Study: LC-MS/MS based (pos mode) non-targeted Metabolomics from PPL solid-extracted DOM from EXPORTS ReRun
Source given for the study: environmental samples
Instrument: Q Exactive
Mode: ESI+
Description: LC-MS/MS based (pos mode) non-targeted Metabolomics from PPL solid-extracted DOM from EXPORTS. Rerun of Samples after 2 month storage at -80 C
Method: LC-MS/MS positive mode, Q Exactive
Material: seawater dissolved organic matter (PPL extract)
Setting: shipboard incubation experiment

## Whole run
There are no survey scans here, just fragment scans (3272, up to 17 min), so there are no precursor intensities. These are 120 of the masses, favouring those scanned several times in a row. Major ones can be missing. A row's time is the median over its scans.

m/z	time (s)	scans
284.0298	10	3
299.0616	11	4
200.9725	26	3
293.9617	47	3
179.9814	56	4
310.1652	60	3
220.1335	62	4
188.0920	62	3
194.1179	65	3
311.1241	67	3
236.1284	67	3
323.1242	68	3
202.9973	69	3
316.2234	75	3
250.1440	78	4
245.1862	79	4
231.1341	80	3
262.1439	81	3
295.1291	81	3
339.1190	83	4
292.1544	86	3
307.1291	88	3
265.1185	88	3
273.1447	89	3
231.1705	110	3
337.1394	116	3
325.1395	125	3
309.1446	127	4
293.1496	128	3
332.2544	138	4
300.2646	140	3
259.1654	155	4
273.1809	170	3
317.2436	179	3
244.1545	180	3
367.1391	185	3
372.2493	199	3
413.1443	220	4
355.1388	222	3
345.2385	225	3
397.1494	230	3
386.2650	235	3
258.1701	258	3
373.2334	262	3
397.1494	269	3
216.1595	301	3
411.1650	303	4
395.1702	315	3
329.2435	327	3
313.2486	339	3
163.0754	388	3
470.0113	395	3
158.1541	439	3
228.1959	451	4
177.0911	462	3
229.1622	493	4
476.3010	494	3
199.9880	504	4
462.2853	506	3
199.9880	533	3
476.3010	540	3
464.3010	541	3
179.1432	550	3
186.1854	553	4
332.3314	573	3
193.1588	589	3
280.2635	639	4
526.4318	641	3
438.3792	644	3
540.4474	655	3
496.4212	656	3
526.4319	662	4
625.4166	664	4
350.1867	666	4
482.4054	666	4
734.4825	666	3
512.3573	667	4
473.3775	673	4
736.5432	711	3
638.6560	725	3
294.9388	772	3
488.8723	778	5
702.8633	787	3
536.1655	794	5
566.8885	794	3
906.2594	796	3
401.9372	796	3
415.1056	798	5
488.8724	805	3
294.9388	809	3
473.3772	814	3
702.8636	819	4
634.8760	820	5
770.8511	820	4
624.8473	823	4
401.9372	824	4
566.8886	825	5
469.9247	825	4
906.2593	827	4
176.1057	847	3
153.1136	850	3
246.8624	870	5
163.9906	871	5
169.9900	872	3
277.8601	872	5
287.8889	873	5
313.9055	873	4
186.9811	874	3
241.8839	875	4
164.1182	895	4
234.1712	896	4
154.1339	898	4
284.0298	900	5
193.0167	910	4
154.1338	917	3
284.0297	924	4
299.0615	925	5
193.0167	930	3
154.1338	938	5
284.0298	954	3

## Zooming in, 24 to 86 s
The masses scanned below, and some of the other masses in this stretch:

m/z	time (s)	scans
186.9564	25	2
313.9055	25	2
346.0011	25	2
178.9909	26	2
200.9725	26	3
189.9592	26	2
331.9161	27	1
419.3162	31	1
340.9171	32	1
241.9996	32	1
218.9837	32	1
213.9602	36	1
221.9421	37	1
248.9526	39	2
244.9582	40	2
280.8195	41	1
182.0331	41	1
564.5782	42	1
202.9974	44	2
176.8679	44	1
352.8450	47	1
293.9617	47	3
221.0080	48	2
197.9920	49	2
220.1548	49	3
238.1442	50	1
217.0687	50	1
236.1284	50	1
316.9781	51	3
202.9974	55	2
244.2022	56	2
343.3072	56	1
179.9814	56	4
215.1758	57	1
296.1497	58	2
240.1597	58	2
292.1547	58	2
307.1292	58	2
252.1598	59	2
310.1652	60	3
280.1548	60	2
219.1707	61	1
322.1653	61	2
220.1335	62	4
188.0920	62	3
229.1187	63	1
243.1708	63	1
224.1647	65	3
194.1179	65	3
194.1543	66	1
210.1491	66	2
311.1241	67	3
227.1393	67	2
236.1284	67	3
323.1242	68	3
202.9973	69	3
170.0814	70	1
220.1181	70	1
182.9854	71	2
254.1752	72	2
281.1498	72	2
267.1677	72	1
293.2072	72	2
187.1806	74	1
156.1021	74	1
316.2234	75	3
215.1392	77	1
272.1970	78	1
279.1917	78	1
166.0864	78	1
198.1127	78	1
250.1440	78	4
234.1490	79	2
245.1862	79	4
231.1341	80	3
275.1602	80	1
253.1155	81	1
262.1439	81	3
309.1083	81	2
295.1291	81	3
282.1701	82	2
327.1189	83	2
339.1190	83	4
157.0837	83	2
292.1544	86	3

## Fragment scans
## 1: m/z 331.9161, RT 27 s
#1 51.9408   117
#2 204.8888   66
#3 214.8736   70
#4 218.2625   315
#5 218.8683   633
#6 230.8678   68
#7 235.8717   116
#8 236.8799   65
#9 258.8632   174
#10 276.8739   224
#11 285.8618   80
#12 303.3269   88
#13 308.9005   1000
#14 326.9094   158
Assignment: Reads as inorganic or metal-containing ion. Confidence 0.80.

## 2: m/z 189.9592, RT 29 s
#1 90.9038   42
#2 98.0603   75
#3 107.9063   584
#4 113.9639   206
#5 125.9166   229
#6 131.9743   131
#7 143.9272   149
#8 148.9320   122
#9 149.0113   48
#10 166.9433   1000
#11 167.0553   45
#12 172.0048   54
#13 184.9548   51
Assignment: Reads as inorganic or metal-containing ion. Confidence 0.80.

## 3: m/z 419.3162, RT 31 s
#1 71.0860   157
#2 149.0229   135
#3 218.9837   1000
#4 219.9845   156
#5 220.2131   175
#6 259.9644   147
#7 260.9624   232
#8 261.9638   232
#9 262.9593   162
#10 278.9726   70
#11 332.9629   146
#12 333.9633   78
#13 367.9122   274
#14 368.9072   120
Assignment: C26H43O4+; most likely C26H42O4 as [M+H]+. No structure assigned. Much of the strong signal is not assigned to this ion.

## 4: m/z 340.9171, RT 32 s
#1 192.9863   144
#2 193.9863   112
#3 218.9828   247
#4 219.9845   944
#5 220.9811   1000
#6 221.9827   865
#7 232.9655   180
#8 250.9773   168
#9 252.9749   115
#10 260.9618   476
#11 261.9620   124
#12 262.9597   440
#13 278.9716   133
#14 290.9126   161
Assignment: Reads as inorganic or metal-containing ion. Confidence 0.80.

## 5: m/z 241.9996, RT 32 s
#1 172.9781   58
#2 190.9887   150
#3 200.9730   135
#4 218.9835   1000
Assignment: Reads as inorganic or metal-containing ion. Confidence 0.80.

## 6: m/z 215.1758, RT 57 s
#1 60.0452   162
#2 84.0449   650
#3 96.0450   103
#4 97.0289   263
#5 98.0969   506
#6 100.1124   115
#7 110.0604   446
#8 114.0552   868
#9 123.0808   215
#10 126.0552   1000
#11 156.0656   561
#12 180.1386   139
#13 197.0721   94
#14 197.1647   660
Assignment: Best ion formula, uncertain: C11H23N2O2+. Confidence 0.56.
Peaks: 60.0452: C2H6NO+ (loss of C9H17NO); 84.0449: C4H6NO+ (loss of C7H17NO); 96.0450: C5H6NO+; 97.0289: C5H5O2+; 98.0969: C6H12N+ (loss of C5H11NO2); 100.1124: C6H14N+ (loss of C5H9NO2); 110.0604: C6H8NO+; 114.0552: C5H8NO2+ (loss of C6H15N); 123.0808: C8H11O+; 180.1386: C11H18NO+ (loss of H2O + NH3); 197.1647: C11H21N2O+ (loss of H2O)

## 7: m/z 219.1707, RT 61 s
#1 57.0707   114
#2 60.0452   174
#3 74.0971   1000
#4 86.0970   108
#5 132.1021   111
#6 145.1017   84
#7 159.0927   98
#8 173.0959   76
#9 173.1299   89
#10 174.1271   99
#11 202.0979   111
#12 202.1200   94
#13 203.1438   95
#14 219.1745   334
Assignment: Best ion formula, uncertain: C10H23N2O3+. Confidence 0.64.
Peaks: 57.0707: C4H9+ (loss of C6H14N2O3); 60.0452: C2H6NO+ (loss of C8H17NO2); 74.0971: C4H12N+ (loss of C6H11NO3); 86.0970: C5H12N+ (loss of C5H11NO3); 132.1021: C6H14NO2+ (loss of C4H9NO); 173.1299: C8H17N2O2+ (loss of C2H6O)

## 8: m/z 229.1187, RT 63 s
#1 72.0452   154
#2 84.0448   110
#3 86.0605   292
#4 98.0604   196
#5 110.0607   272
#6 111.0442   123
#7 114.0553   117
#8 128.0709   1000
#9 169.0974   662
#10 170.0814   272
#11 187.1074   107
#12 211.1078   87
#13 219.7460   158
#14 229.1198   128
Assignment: Ion formula C10H17N2O4+; adduct and structure open. Confidence 1.00.
Peaks: 72.0452: C3H6NO+ (loss of C7H11NO3); 84.0448: C4H6NO+ (loss of C6H11NO3); 86.0605: C4H8NO+ (loss of C6H9NO3); 98.0604: C5H8NO+ (loss of C5H9NO3); 110.0607: C6H8NO+ (loss of C4H9NO3); 111.0442: C6H7O2+ (loss of C4H10N2O2); 114.0553: C5H8NO2+ (loss of C5H9NO2); 128.0709: C6H10NO2+ (loss of C4H7NO2); 169.0974: C8H13N2O2+ (loss of C2H4O2); 170.0814: C8H12NO3+ (loss of C2H5NO); 187.1074: C8H15N2O3+ (loss of C2H2O); 211.1078: C10H15N2O3+ (loss of H2O); 229.1198: C10H17N2O4+ (precursor)
Structure candidates for C10H18N2O5 [M+H-H2O]+, most likely first: CC(=O)NC1C(O)OC(C)C(O)C1NC(C)=O 7%; 2,4-diacetamido-2,4,6-trideoxy-altrose, CC(=O)NC1C(C)OC(O)C(NC(C)=O)C1O 5%; none of these 88%

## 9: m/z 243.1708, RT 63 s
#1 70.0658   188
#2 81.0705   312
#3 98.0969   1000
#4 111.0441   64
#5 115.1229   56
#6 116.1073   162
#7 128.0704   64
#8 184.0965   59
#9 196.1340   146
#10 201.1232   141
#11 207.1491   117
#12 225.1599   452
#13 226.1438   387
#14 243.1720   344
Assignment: Ion formula C12H23N2O3+; adduct and structure open. Confidence 0.99.
Peaks: 70.0658: C4H8N+ (loss of C8H15NO3); 81.0705: C6H9+ (loss of C6H14N2O3); 98.0969: C6H12N+ (loss of C6H11NO3); 111.0441: C6H7O2+ (loss of C6H16N2O); 115.1229: C6H15N2+ (loss of C6H8O3); 116.1073: C6H14NO+ (loss of C6H9NO2); 128.0704: C6H10NO2+ (loss of C6H13NO); 184.0965: C9H14NO3+ (loss of C3H9N); 196.1340: C11H18NO2+ (loss of CH5NO); 201.1232: C9H17N2O3+ (loss of C3H6); 207.1491: C12H19N2O+ (loss of 2 H2O); 225.1599: C12H21N2O2+ (loss of H2O); 226.1438: C12H20NO3+ (loss of NH3); 243.1720: C12H23N2O3+ (precursor)

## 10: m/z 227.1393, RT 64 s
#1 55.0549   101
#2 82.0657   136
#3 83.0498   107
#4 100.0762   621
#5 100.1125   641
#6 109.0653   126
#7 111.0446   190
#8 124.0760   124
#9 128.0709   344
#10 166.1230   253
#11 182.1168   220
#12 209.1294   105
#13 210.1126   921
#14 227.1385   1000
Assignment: C11H19N2O3+; most likely C11H18N2O3 as [M+H]+. No structure assigned. Confidence 0.80.
Peaks: 55.0549: C4H7+ (loss of C7H12N2O3); 82.0657: C5H8N+ (loss of C6H11NO3); 83.0498: C5H7O+ (loss of C6H12N2O2); 100.0762: C5H10NO+ (loss of C6H9NO2); 100.1125: C6H14N+ (loss of C5H5NO3); 109.0653: C7H9O+ (loss of C4H10N2O2); 111.0446: C6H7O2+ (loss of C5H12N2O); 124.0760: C7H10NO+ (loss of C4H9NO2); 128.0709: C6H10NO2+ (loss of C5H9NO); 166.1230: C10H16NO+ (loss of CH3NO2); 209.1294: C11H17N2O2+ (loss of H2O); 210.1126: C11H16NO3+ (loss of NH3); 227.1385: C11H19N2O3+ (precursor)

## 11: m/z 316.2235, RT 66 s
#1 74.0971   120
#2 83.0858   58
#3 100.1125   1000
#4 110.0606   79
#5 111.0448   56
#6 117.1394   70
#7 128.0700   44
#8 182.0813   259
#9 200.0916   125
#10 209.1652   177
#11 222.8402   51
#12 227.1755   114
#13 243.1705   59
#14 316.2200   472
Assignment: Best ion formula, uncertain: C15H30N3O4+. Confidence 0.73.
Peaks: 74.0971: C4H12N+; 83.0858: C6H11+; 100.1125: C6H14N+; 110.0606: C6H8NO+; 111.0448: C6H7O2+; 117.1394: C6H17N2+ (loss of C9H13NO4); 128.0700: C6H10NO2+ (loss of C9H20N2O2); 200.0916: C9H14NO4+ (loss of C6H16N2); 209.1652: C12H21N2O+ (loss of C3H9NO3); 227.1755: C12H23N2O2+ (loss of C3H7NO2); 243.1705: C12H23N2O3+ (loss of C3H7NO)

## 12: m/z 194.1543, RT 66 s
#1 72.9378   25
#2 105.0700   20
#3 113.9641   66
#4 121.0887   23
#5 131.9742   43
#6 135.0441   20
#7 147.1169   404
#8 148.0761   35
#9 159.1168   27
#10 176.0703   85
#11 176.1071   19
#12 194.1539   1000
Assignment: Ion formula C12H20NO+; adduct and structure open. Confidence 0.91.
Peaks: 105.0700: C8H9+ (loss of C4H11NO); 147.1169: C11H15+ (loss of CH5NO); 159.1168: C12H15+ (loss of H2O + NH3); 194.1539: C12H20NO+ (precursor)

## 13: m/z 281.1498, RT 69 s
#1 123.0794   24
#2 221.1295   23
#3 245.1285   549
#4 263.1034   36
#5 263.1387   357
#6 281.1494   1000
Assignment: Ion formula C14H21N2O4+; adduct and structure open. Confidence 0.99.
Peaks: 221.1295: C12H17N2O2+ (loss of C2H4O2); 245.1285: C14H17N2O2+ (loss of 2 H2O); 281.1494: C14H21N2O4+ (precursor)
Structure candidates for C14H20N2O4 [M+H]+, most likely first: NCCCC(NC(Cc1ccccc1)C(=O)O)C(=O)O 16%; 2,5-bis(propylamino)terephthalic acid, CCCNc1cc(C(=O)O)c(NCCC)cc1C(=O)O 9%; none of these 75%

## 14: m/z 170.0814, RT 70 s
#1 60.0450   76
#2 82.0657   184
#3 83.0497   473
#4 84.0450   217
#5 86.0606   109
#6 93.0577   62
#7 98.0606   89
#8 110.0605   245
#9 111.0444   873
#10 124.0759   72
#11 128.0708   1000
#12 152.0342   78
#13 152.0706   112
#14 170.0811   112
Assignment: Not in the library, but it fragments like 2-Acetamidophenol (CC(=O)Nc1ccccc1O) offset by +18.0106 = +H2O. Ion formula C8H12NO3+. The formula is firmer than the structure.
Peaks: 82.0657: C5H8N+ (loss of C3H4O3); 83.0497: C5H7O+ (loss of C3H5NO2); 98.0606: C5H8NO+ (loss of C3H4O2); 110.0605: C6H8NO+ (loss of C2H4O2); 111.0444: C6H7O2+ (loss of C2H5NO); 128.0708: C6H10NO2+ (loss of C2H2O); 152.0706: C8H10NO2+ (loss of H2O); 170.0811: C8H12NO3+ (precursor)

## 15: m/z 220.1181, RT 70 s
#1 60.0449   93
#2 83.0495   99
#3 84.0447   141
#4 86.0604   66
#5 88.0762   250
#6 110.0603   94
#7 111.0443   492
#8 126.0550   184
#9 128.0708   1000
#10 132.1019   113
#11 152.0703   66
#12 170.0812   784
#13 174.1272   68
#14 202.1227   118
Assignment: C9H18NO5+; most likely C9H17NO5 as [M+H]+. No structure assigned. Confidence 0.97. Class: Organooxygen compounds.
Peaks: 60.0449: C2H6NO+ (loss of C7H12O4); 83.0495: C5H7O+ (loss of C4H11NO4); 84.0447: C4H6NO+ (loss of C5H12O4); 86.0604: C4H8NO+ (loss of C5H10O4); 88.0762: C4H10NO+ (loss of C5H8O4); 110.0603: C6H8NO+; 111.0443: C6H7O2+; 126.0550: C6H8NO2+; 128.0708: C6H10NO2+ (loss of C3H8O3); 132.1019: C6H14NO2+ (loss of C3H4O3); 152.0703: C8H10NO2+; 170.0812: C8H12NO3+

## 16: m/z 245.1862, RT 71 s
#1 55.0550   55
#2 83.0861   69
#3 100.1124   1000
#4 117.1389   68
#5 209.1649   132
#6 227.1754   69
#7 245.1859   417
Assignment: C12H25N2O3+; most likely C12H24N2O3 as [M+H]+. No structure assigned. Confidence 0.99.
Peaks: 55.0550: C4H7+ (loss of C8H18N2O3); 83.0861: C6H11+ (loss of C6H14N2O3); 100.1124: C6H14N+ (loss of C6H11NO3); 117.1389: C6H17N2+ (loss of C6H8O3); 209.1649: C12H21N2O+ (loss of 2 H2O); 227.1754: C12H23N2O2+ (loss of H2O); 245.1859: C12H25N2O3+ (precursor)
Structure candidates for C12H24N2O3 [M+H]+, most likely first: 6-(6-aminohexylamino)-6-oxohexanoic acid, NCCCCCCNC(=O)CCCCC(=O)O (in silico) 22%; none of these 78%

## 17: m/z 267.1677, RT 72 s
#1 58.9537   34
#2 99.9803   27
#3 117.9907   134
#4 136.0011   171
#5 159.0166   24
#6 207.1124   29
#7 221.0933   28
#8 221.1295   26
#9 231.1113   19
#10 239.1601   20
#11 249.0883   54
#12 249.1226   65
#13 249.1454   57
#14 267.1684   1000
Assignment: Ion formula C12H24N2NaO3+; adduct and structure open. This ion alone may not settle the call.

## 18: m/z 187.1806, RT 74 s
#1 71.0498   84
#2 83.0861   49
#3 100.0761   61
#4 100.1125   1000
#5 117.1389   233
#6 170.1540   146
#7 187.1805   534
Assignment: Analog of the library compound (CCCC(=O)NCCCCCN); mass difference +14.0157, +CH2. Formula C10H22N2O, [M+H]+. Likely change: one more CH2 (methylated form or homolog). The formula is firmer than the structure.
Peaks: 71.0498: C4H7O+ (loss of C6H16N2); 83.0861: C6H11+ (loss of C4H12N2O); 100.0761: C5H10NO+ (loss of C5H13N); 100.1125: C6H14N+ (loss of C4H9NO); 117.1389: C6H17N2+ (loss of C4H6O); 170.1540: C10H20NO+ (loss of NH3); 187.1805: C10H23N2O+ (precursor)

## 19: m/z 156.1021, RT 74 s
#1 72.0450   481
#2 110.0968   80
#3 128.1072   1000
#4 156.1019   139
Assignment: Ion formula C8H14NO2+; adduct and structure open. Confidence 1.00.
Peaks: 72.0450: C3H6NO+ (loss of C5H8O); 110.0968: C7H12N+ (loss of CH2O2); 128.1072: C7H14NO+ (loss of CO); 156.1019: C8H14NO2+ (precursor)

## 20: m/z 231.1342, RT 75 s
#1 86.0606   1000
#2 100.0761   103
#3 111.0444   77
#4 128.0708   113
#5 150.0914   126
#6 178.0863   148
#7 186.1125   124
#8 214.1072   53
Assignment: Ion formula C10H19N2O4+; adduct and structure open. Confidence 1.00. Class: Carboxylic acids and derivatives.
Peaks: 86.0606: C4H8NO+ (loss of C6H11NO3); 100.0761: C5H10NO+ (loss of C5H9NO3); 111.0444: C6H7O2+ (loss of C4H12N2O2); 128.0708: C6H10NO2+ (loss of C4H9NO2); 150.0914: C9H12NO+; 178.0863: C10H12NO2+ (loss of 2 H2O + NH3); 186.1125: C9H16NO3+ (loss of CH3NO); 214.1072: C10H16NO4+ (loss of NH3)

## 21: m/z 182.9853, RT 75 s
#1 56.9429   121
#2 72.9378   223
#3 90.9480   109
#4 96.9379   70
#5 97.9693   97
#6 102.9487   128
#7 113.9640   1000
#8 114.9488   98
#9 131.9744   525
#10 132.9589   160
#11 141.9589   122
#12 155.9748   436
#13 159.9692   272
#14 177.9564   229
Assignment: Reads as inorganic or metal-containing ion. Confidence 0.80.

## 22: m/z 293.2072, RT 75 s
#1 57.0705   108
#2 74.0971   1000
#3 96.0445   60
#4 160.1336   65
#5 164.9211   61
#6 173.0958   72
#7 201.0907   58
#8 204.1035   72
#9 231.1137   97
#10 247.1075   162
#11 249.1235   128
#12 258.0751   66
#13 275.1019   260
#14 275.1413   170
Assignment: Best ion formula, uncertain: C13H29N2O5+. This ion alone may not settle the call. Confidence 0.81.
Peaks: 57.0705: C4H9+; 74.0971: C4H12N+; 96.0445: C5H6NO+; 160.1336: C8H18NO2+ (loss of C5H11NO3)

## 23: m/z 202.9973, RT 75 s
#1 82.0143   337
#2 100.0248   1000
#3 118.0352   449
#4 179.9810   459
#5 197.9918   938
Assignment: Likely magnesium adduct ion: MgC4H7N2O4S+. Confidence 0.50.

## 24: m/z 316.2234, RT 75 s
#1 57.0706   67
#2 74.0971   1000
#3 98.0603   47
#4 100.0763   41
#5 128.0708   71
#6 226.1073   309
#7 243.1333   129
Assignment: C15H30N3O4+; most likely C15H29N3O4 as [M+H]+. No structure assigned. A better scan would help confirm this. Confidence 0.78.
Peaks: 57.0706: C4H9+; 74.0971: C4H12N+; 98.0603: C5H8NO+; 100.0763: C5H10NO+; 128.0708: C6H10NO2+ (loss of C9H20N2O2)

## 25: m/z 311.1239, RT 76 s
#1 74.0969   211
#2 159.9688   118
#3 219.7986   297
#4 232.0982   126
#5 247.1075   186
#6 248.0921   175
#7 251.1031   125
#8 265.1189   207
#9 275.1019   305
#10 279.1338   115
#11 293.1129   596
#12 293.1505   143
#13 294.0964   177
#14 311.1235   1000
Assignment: Ion formula C14H19N2O6+; adduct and structure open. Confidence 0.93.
Peaks: 74.0969: C4H12N+; 232.0982: C13H14NO3+ (loss of CH5NO3); 247.1075: C13H15N2O3+ (loss of CH2O2 + H2O); 248.0921: C13H14NO4+ (loss of CH5NO2); 251.1031: C12H15N2O4+ (loss of C2H4O2); 265.1189: C13H17N2O4+ (loss of CH2O2); 311.1235: C14H19N2O6+ (precursor)

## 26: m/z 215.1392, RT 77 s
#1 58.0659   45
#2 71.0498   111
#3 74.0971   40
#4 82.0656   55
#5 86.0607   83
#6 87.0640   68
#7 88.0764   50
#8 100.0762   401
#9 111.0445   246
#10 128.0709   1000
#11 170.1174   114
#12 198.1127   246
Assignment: C10H19N2O3+; most likely C10H18N2O3 as [M+H]+. No structure assigned. Confidence 0.83.
Peaks: 58.0659: C3H8N+ (loss of C7H11NO3); 71.0498: C4H7O+ (loss of C6H12N2O2); 74.0971: C4H12N+ (loss of C6H7NO3); 82.0656: C5H8N+ (loss of C5H11NO3); 86.0607: C4H8NO+ (loss of C6H11NO2); 88.0764: C4H10NO+ (loss of C6H9NO2); 100.0762: C5H10NO+ (loss of C5H9NO2); 111.0445: C6H7O2+ (loss of C4H12N2O); 128.0709: C6H10NO2+ (loss of C4H9NO); 170.1174: C9H16NO2+ (loss of CH3NO); 198.1127: C10H16NO3+ (loss of NH3)

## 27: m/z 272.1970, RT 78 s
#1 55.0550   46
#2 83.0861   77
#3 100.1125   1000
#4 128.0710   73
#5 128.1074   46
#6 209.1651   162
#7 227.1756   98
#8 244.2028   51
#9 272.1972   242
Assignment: C13H26N3O3+; most likely C13H25N3O3 as [M+H]+. No structure assigned. Confidence 0.80.
Peaks: 55.0550: C4H7+; 83.0861: C6H11+ (loss of C7H15N3O3); 100.1125: C6H14N+ (loss of C7H12N2O3); 128.0710: C6H10NO2+ (loss of C7H16N2O); 128.1074: C7H14NO+ (loss of C6H12N2O2); 209.1651: C12H21N2O+ (loss of CH5NO2); 227.1756: C12H23N2O2+ (loss of CH3NO); 244.2028: C12H26N3O2+ (loss of CO); 272.1972: C13H26N3O3+ (precursor)

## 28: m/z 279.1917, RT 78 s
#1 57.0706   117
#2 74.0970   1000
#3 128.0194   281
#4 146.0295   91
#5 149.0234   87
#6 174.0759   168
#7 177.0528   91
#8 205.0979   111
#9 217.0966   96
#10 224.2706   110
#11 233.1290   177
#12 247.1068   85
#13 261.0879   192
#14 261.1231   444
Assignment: By mass alone: 74.0970 C4H12N+.

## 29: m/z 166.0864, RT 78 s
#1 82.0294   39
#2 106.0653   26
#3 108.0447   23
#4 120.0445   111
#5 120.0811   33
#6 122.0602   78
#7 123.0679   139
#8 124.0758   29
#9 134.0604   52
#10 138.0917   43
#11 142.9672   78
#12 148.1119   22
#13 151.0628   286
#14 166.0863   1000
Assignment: Ion formula C9H12NO2+; adduct and structure open. Confidence 1.00.
Peaks: 82.0294: C4H4NO+ (loss of C5H8O); 106.0653: C7H8N+ (loss of C2H4O2); 108.0447: C6H6NO+ (loss of C3H6O); 120.0445: C7H6NO+ (loss of C2H6O); 120.0811: C8H10N+ (loss of CH2O2); 122.0602: C7H8NO+ (loss of C2H4O); 123.0679: C7H9NO+•; 124.0758: C7H10NO+ (loss of C2H2O); 134.0604: C8H8NO+ (loss of CH4O); 138.0917: C8H12NO+ (loss of CO); 151.0628: C8H9NO2+•; 166.0863: C9H12NO2+ (precursor)

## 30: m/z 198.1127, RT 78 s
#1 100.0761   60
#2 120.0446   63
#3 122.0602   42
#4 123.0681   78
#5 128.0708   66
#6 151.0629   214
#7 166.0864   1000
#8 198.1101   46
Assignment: Elutes with scan 26, and the two masses fit one molecule, C10H18N2O3, as [M+H]+ there and [M+H-NH3]+ here. That would make the ion C10H16NO3+.
Peaks: 100.0761: C5H10NO+ (loss of C5H6O2); 120.0446: C7H6NO+; 122.0602: C7H8NO+ (loss of C3H8O2); 128.0708: C6H10NO2+ (loss of C4H6O); 151.0629: C8H9NO2+•; 166.0864: C9H12NO2+ (loss of CH4O)

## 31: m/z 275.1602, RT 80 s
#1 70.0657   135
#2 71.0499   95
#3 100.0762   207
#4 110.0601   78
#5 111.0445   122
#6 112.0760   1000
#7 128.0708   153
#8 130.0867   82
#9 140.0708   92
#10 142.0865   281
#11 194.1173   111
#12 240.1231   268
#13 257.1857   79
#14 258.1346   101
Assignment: Ion formula C12H23N2O5+; adduct and structure open. Confidence 0.99.
Peaks: 70.0657: C4H8N+; 71.0499: C4H7O+; 100.0762: C5H10NO+ (loss of C7H13NO4); 110.0601: C6H8NO+ (loss of C6H15NO4); 111.0445: C6H7O2+ (loss of C6H16N2O3); 112.0760: C6H10NO+ (loss of C6H13NO4); 128.0708: C6H10NO2+ (loss of C6H13NO3); 130.0867: C6H12NO2+ (loss of C6H11NO3); 140.0708: C7H10NO2+ (loss of C5H13NO3); 142.0865: C7H12NO2+ (loss of C5H11NO3); 194.1173: C11H16NO2+; 240.1231: C12H18NO4+ (loss of H2O + NH3); 258.1346: C12H20NO5+ (loss of NH3)

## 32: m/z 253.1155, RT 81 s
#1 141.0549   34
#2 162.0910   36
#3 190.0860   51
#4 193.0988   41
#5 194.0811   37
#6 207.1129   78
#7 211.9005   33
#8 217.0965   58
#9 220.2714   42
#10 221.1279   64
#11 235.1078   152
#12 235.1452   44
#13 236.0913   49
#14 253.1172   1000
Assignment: Ion formula C10H18N2NaO4+; adduct and structure open. This ion alone may not settle the call.

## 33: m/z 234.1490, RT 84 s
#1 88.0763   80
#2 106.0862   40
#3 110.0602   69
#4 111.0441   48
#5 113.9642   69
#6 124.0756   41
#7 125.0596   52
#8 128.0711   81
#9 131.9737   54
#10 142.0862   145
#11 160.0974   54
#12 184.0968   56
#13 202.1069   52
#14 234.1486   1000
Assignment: Ion formula C14H20NO2+; adduct and structure open. Confidence 0.98.
Peaks: 88.0763: C4H10NO+ (loss of C10H10O); 106.0862: C4H12NO2+ (loss of C10H8); 110.0602: C6H8NO+ (loss of C8H12O); 111.0441: C6H7O2+ (loss of C8H13N); 124.0756: C7H10NO+ (loss of C7H10O); 125.0596: C7H9O2+ (loss of C7H11N); 128.0711: C6H10NO2+ (loss of C8H10); 142.0862: C7H12NO2+ (loss of C7H8); 234.1486: C14H20NO2+ (precursor)

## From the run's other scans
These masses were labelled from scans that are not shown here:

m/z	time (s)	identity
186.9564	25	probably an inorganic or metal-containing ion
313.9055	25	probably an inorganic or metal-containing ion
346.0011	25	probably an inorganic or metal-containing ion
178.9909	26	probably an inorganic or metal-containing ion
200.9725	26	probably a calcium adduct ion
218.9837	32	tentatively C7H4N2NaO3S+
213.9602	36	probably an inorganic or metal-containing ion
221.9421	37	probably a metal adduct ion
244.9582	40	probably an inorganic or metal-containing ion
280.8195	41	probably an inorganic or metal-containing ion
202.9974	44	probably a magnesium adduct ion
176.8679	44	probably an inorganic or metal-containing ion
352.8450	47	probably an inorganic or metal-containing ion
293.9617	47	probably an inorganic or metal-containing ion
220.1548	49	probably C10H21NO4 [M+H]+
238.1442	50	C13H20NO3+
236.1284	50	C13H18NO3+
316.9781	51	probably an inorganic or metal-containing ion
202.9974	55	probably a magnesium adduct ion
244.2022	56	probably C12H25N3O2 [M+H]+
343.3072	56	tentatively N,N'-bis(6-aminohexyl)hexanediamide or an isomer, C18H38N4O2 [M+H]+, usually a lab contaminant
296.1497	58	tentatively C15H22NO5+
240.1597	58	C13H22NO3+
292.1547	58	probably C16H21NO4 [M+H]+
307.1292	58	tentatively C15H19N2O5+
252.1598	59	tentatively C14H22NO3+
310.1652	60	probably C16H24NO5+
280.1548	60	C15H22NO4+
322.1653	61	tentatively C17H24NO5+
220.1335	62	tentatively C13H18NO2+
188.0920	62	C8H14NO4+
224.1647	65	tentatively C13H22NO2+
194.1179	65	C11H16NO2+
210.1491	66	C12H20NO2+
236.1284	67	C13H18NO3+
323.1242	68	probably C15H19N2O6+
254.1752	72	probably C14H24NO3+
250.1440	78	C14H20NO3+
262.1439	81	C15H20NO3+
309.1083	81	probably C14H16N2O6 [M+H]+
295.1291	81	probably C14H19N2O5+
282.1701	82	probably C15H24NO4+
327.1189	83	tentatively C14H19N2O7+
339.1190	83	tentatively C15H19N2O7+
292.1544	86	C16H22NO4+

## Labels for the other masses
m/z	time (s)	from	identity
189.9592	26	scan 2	probably an inorganic or metal-containing ion
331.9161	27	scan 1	probably an inorganic or metal-containing ion
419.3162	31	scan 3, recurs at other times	probably C26H42O4 [M+H]+ (the spectrum may be mixed) (perhaps background, or a peak's tail)
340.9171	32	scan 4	probably an inorganic or metal-containing ion
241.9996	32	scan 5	probably an inorganic or metal-containing ion
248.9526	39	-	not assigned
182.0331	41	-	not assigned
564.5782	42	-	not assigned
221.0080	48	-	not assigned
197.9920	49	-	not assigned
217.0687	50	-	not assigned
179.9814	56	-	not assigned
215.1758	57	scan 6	tentatively C11H23N2O2+
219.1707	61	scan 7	tentatively C10H23N2O3+
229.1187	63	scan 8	C10H17N2O4+
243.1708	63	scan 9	C12H23N2O3+
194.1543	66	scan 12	C12H20NO+
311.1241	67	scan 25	C14H19N2O6+
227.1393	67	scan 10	probably C11H18N2O3 [M+H]+
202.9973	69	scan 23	probably a magnesium adduct ion
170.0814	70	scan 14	C8H12NO3+
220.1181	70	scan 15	probably C9H17NO5 [M+H]+
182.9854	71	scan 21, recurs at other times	probably an inorganic or metal-containing ion (perhaps background, or a peak's tail)
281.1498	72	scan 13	C14H21N2O4+
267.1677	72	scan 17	probably C12H24N2NaO3+
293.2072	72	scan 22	tentatively C13H29N2O5+
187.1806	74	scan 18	probably C10H22N2O [M+H]+
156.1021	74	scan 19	C8H14NO2+
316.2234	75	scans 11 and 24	probably C15H29N3O4 [M+H]+
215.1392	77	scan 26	probably C10H18N2O3 [M+H]+
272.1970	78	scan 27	probably C13H25N3O3 [M+H]+
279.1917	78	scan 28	not assigned
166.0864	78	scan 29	C9H12NO2+
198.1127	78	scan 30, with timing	probably [M+H-NH3]+ of the molecule that gives 215.1392 (C10H18N2O3)
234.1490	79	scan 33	C14H20NO2+
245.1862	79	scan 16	probably C12H24N2O3 [M+H]+
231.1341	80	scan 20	C10H19N2O4+
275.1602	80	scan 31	C12H23N2O5+
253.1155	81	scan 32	probably C10H18N2NaO4+
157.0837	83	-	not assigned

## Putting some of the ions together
- At 77 s, 2 masses probably come from one molecule, C10H18N2O3: 215.1392 [M+H]+ and 198.1127 [M+H-NH3]+.